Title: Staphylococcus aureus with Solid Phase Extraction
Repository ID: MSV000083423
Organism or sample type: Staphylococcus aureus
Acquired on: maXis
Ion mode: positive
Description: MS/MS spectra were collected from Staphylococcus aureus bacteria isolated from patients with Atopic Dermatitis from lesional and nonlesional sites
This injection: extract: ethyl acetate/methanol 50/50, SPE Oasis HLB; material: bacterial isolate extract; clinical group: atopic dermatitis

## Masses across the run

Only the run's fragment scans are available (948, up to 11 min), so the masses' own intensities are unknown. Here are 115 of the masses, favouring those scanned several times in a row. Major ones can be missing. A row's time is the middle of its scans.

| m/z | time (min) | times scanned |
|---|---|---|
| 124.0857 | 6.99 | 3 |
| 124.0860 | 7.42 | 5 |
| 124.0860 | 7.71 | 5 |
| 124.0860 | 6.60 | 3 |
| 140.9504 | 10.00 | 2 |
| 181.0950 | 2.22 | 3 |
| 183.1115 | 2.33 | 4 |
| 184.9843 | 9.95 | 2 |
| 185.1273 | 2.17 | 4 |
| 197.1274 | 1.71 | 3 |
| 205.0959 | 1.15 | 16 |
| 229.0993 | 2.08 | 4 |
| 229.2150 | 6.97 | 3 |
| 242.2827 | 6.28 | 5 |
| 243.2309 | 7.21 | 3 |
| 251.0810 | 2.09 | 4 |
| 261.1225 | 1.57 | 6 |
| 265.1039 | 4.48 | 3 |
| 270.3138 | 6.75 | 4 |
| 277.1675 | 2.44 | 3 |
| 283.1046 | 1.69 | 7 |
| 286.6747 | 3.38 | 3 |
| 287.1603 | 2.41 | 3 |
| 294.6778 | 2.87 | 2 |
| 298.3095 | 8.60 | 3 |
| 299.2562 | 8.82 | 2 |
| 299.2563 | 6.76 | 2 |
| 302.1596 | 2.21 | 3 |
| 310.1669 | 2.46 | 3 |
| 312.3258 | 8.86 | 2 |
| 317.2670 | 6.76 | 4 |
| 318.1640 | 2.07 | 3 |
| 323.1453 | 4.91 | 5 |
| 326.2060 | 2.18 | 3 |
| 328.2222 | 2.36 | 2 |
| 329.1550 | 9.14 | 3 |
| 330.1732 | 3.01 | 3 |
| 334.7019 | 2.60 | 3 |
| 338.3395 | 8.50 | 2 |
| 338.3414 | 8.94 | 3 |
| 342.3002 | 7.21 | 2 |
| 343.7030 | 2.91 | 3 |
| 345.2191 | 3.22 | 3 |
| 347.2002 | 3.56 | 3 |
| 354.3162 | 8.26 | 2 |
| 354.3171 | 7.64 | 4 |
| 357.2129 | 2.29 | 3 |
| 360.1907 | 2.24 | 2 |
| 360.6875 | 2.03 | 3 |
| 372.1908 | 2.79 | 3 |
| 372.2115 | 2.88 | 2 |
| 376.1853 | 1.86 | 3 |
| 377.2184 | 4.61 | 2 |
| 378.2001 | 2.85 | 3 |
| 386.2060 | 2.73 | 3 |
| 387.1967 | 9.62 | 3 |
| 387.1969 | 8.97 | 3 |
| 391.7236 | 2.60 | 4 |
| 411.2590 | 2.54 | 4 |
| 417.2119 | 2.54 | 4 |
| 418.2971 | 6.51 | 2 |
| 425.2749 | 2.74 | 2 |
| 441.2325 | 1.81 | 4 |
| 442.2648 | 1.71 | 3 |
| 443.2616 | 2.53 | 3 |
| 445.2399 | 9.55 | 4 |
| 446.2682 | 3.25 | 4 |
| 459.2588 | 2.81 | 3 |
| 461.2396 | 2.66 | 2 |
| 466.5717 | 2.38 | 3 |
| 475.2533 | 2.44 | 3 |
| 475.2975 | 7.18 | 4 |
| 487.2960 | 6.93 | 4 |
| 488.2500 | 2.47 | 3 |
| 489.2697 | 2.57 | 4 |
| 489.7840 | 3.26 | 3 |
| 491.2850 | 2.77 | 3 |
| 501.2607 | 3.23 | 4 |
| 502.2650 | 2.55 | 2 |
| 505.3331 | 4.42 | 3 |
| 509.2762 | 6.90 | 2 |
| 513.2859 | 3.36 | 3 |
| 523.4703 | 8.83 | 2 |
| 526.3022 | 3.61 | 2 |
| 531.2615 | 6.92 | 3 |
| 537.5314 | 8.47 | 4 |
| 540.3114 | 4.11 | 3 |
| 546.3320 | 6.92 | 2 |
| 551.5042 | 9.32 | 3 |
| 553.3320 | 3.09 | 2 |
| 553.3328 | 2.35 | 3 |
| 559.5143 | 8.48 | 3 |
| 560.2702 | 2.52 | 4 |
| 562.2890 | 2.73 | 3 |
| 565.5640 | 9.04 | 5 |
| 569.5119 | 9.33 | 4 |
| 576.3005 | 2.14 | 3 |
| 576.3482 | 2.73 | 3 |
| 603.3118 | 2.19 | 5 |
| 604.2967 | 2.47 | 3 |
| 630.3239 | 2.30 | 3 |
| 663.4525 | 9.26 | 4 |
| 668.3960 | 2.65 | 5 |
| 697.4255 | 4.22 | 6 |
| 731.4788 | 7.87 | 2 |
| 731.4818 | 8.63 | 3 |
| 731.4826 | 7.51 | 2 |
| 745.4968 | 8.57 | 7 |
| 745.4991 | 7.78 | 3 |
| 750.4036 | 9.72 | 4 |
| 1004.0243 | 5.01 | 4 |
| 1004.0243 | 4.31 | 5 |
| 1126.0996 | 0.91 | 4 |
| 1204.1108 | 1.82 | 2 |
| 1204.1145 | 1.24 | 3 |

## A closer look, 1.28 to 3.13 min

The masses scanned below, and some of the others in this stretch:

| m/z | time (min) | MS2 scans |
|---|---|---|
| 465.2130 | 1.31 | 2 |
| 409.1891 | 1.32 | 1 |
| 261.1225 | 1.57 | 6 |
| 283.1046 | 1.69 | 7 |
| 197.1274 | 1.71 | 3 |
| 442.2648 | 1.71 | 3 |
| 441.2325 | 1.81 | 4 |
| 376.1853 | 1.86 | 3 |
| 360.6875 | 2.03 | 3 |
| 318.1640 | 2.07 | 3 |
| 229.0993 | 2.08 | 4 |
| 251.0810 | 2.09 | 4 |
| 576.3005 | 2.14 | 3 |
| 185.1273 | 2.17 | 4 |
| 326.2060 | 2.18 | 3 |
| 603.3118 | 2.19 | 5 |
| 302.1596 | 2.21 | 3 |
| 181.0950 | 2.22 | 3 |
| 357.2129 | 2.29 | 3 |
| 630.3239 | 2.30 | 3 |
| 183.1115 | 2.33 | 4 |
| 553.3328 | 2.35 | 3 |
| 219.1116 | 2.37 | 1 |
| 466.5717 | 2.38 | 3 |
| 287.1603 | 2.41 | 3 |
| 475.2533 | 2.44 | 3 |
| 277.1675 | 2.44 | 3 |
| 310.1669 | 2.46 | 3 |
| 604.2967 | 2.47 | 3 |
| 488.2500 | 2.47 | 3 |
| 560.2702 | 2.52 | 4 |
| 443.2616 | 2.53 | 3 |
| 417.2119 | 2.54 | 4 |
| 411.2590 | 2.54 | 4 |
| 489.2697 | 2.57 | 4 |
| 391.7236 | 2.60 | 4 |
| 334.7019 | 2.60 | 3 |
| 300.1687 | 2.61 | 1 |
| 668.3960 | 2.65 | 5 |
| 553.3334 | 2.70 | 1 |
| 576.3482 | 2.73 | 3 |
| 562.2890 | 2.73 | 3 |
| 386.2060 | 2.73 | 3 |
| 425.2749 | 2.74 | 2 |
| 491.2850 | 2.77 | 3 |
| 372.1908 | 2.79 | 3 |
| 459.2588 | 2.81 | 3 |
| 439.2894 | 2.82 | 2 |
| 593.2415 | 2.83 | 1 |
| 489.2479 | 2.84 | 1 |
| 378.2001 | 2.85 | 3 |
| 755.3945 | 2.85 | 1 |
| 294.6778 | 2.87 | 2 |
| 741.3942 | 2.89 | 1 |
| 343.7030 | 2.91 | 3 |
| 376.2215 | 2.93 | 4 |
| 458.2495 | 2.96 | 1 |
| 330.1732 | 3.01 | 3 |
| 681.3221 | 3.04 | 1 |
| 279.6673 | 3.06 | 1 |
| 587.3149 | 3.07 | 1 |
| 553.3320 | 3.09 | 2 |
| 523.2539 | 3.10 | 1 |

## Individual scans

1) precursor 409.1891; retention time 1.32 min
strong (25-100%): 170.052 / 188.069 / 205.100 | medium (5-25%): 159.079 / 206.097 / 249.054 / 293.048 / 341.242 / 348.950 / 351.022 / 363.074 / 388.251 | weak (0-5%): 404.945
Tentatively Tryptophan, NC(Cc1c[nH]c2ccccc12)C(=O)O (C11H12N2O2, [2M+H]+). This ion alone may not settle the call. Confidence 0.50.

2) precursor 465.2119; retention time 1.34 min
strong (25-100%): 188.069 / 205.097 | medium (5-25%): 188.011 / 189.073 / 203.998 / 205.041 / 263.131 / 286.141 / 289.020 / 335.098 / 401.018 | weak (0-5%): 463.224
Assigned ions: 263.131 C16H15N4+, 205.097 C11H13N2O2+, 188.069 C11H10NO2+. Ion formula probably C25H29N4O5+. Confidence 0.65.
Possible structures for C25H28N4O5 [M+H]+ (probability):
0.15 O=C(O)C(Cc1c[nH]c2ccccc12)NC(=O)C(Cc1ccc(O)cc1)NC(=O)C1CCCN1
0.04 O=C(O)C(Cc1c[nH]c2ccccc12)NC(=O)C(Cc1ccccc1)NC(=O)C1CC(O)CN1 (in silico)
0.81 something else

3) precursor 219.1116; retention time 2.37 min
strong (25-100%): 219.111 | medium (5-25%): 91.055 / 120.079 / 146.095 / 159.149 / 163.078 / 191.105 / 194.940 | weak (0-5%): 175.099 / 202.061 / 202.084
Fragments: 202.084 C12H12NO2+, 146.095 C10H12N+, 120.079 C8H10N+, 91.055 C7H7+. Likely formula C12H14N2O2 ([M+H]+, ion C12H15N2O2+). Confidence 0.73.
Possible structures for C12H14N2O2 [M+H]+ (probability):
0.10 Cyclo(L-Phe-Ala), CC1NC(=O)C(Cc2ccccc2)NC1=O
0.90 something else

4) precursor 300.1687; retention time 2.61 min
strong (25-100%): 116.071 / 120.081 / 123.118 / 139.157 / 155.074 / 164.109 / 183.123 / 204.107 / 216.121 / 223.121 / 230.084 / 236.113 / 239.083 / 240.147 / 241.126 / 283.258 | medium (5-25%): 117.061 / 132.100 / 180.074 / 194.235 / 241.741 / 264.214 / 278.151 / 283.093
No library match. Formula: undetermined. Losses from the precursor: C2H4O2 to 240.147. By mass alone: 123.118 C9H15+, 116.071 C5H10NO2+.

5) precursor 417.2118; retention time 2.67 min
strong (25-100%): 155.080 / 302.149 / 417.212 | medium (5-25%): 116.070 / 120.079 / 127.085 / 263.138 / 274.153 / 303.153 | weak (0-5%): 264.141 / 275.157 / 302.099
Peaks explained: 302.149 C16H20N3O3+, 263.138 C14H19N2O3+, 155.080 C7H11N2O2+, 127.085 C6H11N2O+. Likely formula C21H28N4O5 ([M+H]+, ion C21H29N4O5+). Confidence 1.00. Likely class: Polypeptides.
Possible structures for C21H28N4O5 [M+H]+ (probability):
0.16 NCC(=O)N1CCCC1C(=O)NC(Cc1ccccc1)C(=O)N1CCCC1C(=O)O (in silico)
0.84 something else

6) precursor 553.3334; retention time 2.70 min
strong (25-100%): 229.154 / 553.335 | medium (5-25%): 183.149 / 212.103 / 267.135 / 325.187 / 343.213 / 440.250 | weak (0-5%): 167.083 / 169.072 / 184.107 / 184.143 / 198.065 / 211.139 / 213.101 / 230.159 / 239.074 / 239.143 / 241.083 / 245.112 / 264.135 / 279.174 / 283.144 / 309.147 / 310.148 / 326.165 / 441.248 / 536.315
Fragments: 325.187 C15H25N4O4+, 229.154 C11H21N2O3+, 212.103 C9H14N3O3+. Likely formula C26H44N6O7 ([M+H]+, ion C26H45N6O7+). Confidence 0.94.

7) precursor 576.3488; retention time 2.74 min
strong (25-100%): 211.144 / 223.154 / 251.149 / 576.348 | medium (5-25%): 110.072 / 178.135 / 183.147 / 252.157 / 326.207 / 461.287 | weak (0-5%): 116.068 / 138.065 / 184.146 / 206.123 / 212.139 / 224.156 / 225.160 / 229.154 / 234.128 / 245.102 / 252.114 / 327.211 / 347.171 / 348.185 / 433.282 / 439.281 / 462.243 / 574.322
Fragments: 462.243 C21H32N7O5+, 229.154 C11H21N2O3+, 212.139 C10H18N3O2+, 211.144 C11H19N2O2+, 206.123 C6H16N5O3+, 183.147 C10H19N2O+. Likely formula C28H45N7O6 ([M+H]+, ion C28H46N7O6+). Confidence 0.98.
Possible structures for C28H45N7O6 [M+H]+ (probability):
0.13 CC(C)CC(NC(=O)C1CCCN1C(=O)C(CC(C)C)NC(=O)C(N)Cc1cnc[nH]1)C(=O)N1CCCC1C(=O)O
0.04 CCC(C)C(NC(=O)C1CCCN1C(=O)C(NC(=O)C(N)Cc1cnc[nH]1)C(C)CC)C(=O)N1CCCC1C(=O)O (in silico)
0.03 CCC(C)C(NC(=O)C(N)Cc1cnc[nH]1)C(=O)N1CCCC1C(=O)NC(CC(C)C)C(=O)N1CCCC1C(=O)O (in silico)
0.80 something else

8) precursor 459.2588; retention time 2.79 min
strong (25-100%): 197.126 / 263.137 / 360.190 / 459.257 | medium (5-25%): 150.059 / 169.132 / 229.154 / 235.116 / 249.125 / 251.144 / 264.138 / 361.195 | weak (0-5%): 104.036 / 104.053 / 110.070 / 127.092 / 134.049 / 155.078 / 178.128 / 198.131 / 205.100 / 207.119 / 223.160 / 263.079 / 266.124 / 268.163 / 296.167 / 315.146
Fragment formulas: 360.190 C19H26N3O4+, 263.137 C14H19N2O3+, 229.154 C11H21N2O3+, 197.126 C10H17N2O2+. Likely formula C24H34N4O5 ([M+H]+, ion C24H35N4O5+). Confidence 0.94.
Possible structures for C24H34N4O5 [M+H]+ (probability):
0.23 CC(C)C(N)C(=O)N1CCCC1C(=O)N1CCCC1C(=O)NC(Cc1ccccc1)C(=O)O (in silico)
0.77 something else

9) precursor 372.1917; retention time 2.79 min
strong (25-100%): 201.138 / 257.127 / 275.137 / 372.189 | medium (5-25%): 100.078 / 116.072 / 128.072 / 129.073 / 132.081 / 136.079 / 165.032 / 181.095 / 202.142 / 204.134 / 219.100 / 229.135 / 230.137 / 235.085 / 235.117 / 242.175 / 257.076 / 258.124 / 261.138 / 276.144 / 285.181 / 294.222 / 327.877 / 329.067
Fragments: 275.137 C15H19N2O3+, 257.127 C15H17N2O2+, 229.135 C14H17N2O+, 201.138 C13H17N2+. Likely formula C20H25N3O4 ([M+H]+, ion C20H26N3O4+). Confidence 0.91. Likely class: Carboxylic acids and derivatives.

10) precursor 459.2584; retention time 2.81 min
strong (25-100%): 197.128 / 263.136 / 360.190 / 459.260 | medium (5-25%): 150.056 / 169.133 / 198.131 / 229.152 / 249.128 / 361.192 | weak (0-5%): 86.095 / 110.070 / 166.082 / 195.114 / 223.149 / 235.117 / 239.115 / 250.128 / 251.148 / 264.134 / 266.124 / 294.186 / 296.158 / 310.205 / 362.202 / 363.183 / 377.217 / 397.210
Peaks explained: 360.190 C19H26N3O4+, 197.128 C10H17N2O2+, 169.133 C9H17N2O+, 150.056 C8H8NO2+. Likely formula C24H34N4O5 ([M+H]+, ion C24H35N4O5+). Confidence 0.93. Likely class: Polypeptides.
Possible structures for C24H34N4O5 [M+H]+ (probability):
0.23 CC(C)C(N)C(=O)N1CCCC1C(=O)N1CCCC1C(=O)NC(Cc1ccccc1)C(=O)O (in silico)
0.77 something else

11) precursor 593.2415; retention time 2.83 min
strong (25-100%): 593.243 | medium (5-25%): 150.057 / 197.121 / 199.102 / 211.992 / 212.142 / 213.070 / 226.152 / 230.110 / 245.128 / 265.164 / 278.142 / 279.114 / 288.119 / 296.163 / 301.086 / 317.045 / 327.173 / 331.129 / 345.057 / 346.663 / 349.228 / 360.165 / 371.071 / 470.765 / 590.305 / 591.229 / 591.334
Fragment formulas: 265.164 C12H25O6+, 199.102 C10H13F2N2+, 150.057 C5H9FNO3+. Best formula C33H34F2N2O6 as [M+H]+; not identified further.

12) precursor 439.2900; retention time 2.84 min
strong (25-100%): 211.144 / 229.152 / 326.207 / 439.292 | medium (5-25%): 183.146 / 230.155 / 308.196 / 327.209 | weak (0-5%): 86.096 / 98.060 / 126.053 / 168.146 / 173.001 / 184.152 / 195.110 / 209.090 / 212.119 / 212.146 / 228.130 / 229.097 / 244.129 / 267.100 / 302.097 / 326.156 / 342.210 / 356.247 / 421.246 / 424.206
Peaks explained: 229.152 C11H21N2O3+, 211.144 C11H19N2O2+, 183.146 C10H19N2O+, 98.060 C5H8NO+. Likely formula C22H38N4O5 ([M+H]+, ion C22H39N4O5+). Confidence 0.97. Likely class: Polypeptides.
Possible structures for C22H38N4O5 [M+H]+ (probability):
0.09 CC(C)CC(N)C(=O)N1CCCC1C(=O)N1CCCC1C(=O)NC(CC(C)C)C(=O)O
0.07 CCC(C)C(N)C(=O)N1CCCC1C(=O)N1CCCC1C(=O)NC(CC(C)C)C(=O)O (in silico)
0.04 CCC(C)C(NC(=O)C1CCCN1C(=O)C1CCCN1C(=O)C(N)CC(C)C)C(=O)O (in silico)
0.04 CCC(C)C(N)C(=O)N1CCCC1C(=O)N1CCCC1C(=O)NC(C(=O)O)C(C)CC (in silico)
0.76 something else

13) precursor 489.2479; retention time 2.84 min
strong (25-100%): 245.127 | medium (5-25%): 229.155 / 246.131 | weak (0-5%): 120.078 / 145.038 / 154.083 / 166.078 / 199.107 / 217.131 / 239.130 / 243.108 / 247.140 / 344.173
Assigned ions: 344.173 C22H22N3O+, 245.127 C14H17N2O2+, 229.155 C11H21N2O3+. Composition C28H33N4O4+; not identified further. Confidence 1.00. Likely class: Carboxylic acids and derivatives.

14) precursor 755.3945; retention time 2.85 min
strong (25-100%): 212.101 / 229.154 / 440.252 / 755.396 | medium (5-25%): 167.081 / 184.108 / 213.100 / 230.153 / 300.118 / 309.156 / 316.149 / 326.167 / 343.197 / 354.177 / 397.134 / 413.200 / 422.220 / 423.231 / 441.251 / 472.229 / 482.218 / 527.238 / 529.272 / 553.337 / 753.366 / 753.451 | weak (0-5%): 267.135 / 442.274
Assigned product ions: 230.153 C15H20NO+, 212.101 C9H14N3O3+, 184.108 C8H14N3O2+, 167.081 C8H11N2O2+. Likely formula C33H54N8O12 ([M+H]+, ion C33H55N8O12+). Confidence 0.95.

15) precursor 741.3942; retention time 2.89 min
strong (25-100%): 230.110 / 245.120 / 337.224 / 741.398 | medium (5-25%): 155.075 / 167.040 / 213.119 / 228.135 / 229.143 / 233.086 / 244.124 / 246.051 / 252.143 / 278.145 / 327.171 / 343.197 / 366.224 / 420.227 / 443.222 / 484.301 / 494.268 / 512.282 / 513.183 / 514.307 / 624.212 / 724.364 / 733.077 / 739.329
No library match. Ranked ion formulas (unconfirmed): C40H57N2O11+ 0.15. Losses from the precursor: NH3 to 724.364.

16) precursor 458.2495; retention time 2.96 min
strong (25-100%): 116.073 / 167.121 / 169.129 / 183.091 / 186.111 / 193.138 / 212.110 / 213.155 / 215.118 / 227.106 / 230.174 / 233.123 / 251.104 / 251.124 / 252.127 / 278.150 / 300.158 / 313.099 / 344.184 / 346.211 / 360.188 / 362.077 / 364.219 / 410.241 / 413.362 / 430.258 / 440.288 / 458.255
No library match. Formula: undetermined. Losses from the precursor: CO to 430.258.

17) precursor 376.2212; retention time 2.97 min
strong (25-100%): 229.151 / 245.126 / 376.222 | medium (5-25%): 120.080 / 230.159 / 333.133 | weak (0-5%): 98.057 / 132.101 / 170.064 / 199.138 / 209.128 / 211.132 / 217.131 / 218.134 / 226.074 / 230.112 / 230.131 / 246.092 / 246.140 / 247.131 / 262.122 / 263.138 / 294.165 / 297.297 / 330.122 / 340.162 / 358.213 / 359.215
Fragments: 358.213 C20H28N3O3+, 245.126 C14H17N2O2+, 229.151 C11H21N2O3+, 217.131 C13H17N2O+, 211.132 C12H19O3+, 120.080 C8H10N+. Likely formula C20H29N3O4 ([M+H]+, ion C20H30N3O4+). Confidence 0.84.
Possible structures for C20H29N3O4 [M+H]+ (probability):
0.38 Phe-Pro-Ile, CCC(C)C(NC(=O)C1CCCN1C(=O)C(N)Cc1ccccc1)C(=O)O
0.03 COC(=O)C(NC(=O)C1CCCN1C(=O)C(N)Cc1ccccc1)C(C)C (in silico)
0.59 something else

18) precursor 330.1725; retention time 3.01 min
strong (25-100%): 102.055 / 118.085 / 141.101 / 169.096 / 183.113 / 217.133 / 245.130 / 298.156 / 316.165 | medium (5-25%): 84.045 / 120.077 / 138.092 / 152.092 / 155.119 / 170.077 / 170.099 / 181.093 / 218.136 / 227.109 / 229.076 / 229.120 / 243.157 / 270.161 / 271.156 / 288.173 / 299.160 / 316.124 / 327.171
Assigned ions: 118.085 C5H12NO2+, 102.055 C4H8NO2+. Ion formula probably C16H28NO4S+. Some main peaks are unassigned, so the spectrum may be mixed.

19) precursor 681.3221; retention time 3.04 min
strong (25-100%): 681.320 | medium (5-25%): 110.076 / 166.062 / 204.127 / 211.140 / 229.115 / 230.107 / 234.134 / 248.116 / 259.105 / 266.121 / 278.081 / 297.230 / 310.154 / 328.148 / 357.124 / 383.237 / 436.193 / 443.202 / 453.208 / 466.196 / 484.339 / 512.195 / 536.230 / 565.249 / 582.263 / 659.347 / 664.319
Likely formula C32H46N6O9 ([M+Na]+, ion C32H46N6NaO9+). Confidence 0.91. Likely class: Carboxylic acids and derivatives. This ion alone may not settle the call.

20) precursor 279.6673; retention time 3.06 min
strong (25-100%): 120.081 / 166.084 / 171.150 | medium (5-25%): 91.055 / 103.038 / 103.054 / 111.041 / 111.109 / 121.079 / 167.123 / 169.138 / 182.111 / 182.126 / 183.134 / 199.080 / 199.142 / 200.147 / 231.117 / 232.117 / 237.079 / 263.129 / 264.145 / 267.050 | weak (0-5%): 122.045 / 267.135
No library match. Formula: undetermined.

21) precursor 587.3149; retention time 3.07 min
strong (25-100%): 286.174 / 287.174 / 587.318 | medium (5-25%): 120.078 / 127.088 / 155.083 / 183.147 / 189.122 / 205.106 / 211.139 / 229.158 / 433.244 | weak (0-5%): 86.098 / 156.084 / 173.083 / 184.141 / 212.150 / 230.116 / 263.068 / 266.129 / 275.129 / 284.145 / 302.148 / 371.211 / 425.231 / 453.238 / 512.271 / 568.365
Fragments: 302.148 C16H20N3O3+, 229.158 C16H21O+, 211.139 C6H19N4O4+, 189.122 C8H17N2O3+, 183.147 C10H19N2O+, 86.098 C5H12N+. Likely formula C29H42N6O7 ([M+H]+, ion C29H43N6O7+). Confidence 0.93. Likely class: Polypeptides.

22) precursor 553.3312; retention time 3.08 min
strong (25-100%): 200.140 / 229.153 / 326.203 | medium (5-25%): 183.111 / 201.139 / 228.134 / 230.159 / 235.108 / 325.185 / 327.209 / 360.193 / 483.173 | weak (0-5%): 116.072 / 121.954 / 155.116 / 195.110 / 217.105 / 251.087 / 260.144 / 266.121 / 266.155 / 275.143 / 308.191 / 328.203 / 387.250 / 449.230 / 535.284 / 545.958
Fragment formulas: 229.153 C11H21N2O3+, 228.134 C10H18N3O3+, 201.139 C13H17N2+, 183.111 C9H15N2O2+. Likely formula C26H44N6O7 ([M+H]+, ion C26H45N6O7+). Confidence 0.94. Likely class: Polypeptides.

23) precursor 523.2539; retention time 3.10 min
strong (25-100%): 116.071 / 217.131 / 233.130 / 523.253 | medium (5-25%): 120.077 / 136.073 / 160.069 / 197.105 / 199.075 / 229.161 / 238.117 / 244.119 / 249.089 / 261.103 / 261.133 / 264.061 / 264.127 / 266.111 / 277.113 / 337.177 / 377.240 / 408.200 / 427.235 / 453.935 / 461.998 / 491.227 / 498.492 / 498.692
Assigned product ions: 199.075 C13H11O2+, 120.077 C3H10N3O2+, 116.071 C5H10NO2+. Ion formula probably C28H35N4O6+. Confidence 0.58.

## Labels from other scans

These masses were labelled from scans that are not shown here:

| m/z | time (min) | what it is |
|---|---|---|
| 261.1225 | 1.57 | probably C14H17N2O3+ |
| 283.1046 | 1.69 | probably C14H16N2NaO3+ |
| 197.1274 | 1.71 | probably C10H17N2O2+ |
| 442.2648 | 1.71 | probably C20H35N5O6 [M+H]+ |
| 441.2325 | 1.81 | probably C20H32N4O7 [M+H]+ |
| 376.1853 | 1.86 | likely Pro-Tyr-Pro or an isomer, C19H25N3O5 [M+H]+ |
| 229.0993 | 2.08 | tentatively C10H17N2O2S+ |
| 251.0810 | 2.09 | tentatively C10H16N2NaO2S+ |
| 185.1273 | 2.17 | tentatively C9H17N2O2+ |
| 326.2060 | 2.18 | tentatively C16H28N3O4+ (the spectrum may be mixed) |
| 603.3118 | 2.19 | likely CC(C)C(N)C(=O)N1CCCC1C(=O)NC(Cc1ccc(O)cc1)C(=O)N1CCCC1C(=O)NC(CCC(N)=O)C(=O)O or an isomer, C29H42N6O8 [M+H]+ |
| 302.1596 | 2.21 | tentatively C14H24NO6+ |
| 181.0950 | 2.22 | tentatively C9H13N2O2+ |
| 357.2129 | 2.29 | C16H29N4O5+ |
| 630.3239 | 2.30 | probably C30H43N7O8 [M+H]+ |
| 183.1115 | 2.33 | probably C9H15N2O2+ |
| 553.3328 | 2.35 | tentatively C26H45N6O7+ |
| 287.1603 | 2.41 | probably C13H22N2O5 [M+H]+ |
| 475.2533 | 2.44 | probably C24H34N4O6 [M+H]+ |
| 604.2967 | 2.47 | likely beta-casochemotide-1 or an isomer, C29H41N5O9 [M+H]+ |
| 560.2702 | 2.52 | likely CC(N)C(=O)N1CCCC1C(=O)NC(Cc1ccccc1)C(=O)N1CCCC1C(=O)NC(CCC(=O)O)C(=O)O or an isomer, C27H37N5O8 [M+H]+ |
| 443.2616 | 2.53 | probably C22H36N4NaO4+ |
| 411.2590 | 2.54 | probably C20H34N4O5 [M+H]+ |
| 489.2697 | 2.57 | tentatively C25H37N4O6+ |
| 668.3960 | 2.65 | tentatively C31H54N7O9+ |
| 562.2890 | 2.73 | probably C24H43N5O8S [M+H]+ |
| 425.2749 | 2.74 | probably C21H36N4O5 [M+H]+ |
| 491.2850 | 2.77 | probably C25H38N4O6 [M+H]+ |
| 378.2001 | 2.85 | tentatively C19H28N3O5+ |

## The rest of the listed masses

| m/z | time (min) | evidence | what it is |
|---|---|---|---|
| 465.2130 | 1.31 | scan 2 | tentatively C25H29N4O5+ |
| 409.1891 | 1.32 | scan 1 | tentatively Tryptophan, C11H12N2O2 [2M+H]+ |
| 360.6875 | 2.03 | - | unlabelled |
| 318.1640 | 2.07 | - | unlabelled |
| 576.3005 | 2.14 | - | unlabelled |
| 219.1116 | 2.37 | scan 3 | probably C12H14N2O2 [M+H]+ |
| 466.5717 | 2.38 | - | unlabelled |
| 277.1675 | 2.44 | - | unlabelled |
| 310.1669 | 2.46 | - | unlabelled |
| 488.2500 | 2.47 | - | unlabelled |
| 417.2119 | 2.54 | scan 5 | probably C21H28N4O5 [M+H]+ |
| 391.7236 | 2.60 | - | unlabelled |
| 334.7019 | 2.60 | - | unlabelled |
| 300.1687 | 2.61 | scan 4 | unlabelled |
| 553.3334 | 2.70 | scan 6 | probably C26H44N6O7 [M+H]+ |
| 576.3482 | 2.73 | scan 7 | probably C28H45N7O6 [M+H]+ |
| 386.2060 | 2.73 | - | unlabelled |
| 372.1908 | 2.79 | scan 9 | probably C20H25N3O4 [M+H]+ |
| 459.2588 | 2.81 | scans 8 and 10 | probably C24H34N4O5 [M+H]+ |
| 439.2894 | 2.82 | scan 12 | probably C22H38N4O5 [M+H]+ |
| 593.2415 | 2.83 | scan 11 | probably C33H34F2N2O6 [M+H]+ |
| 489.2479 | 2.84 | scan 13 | C28H33N4O4+ |
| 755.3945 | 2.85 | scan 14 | probably C33H54N8O12 [M+H]+ |
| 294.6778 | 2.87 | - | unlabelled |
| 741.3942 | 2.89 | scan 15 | unlabelled |
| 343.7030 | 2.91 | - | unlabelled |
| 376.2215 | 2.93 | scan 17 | probably C20H29N3O4 [M+H]+ |
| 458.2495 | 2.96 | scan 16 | unlabelled |
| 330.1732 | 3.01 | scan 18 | tentatively C16H28NO4S+ (the spectrum may be mixed) |
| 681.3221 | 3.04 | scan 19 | probably C32H46N6O9 [M+Na]+ |
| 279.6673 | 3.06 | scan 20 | unlabelled |
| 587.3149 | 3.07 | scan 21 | probably C29H42N6O7 [M+H]+ |
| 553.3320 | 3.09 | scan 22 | probably C26H44N6O7 [M+H]+ |
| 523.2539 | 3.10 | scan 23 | tentatively C28H35N4O6+ |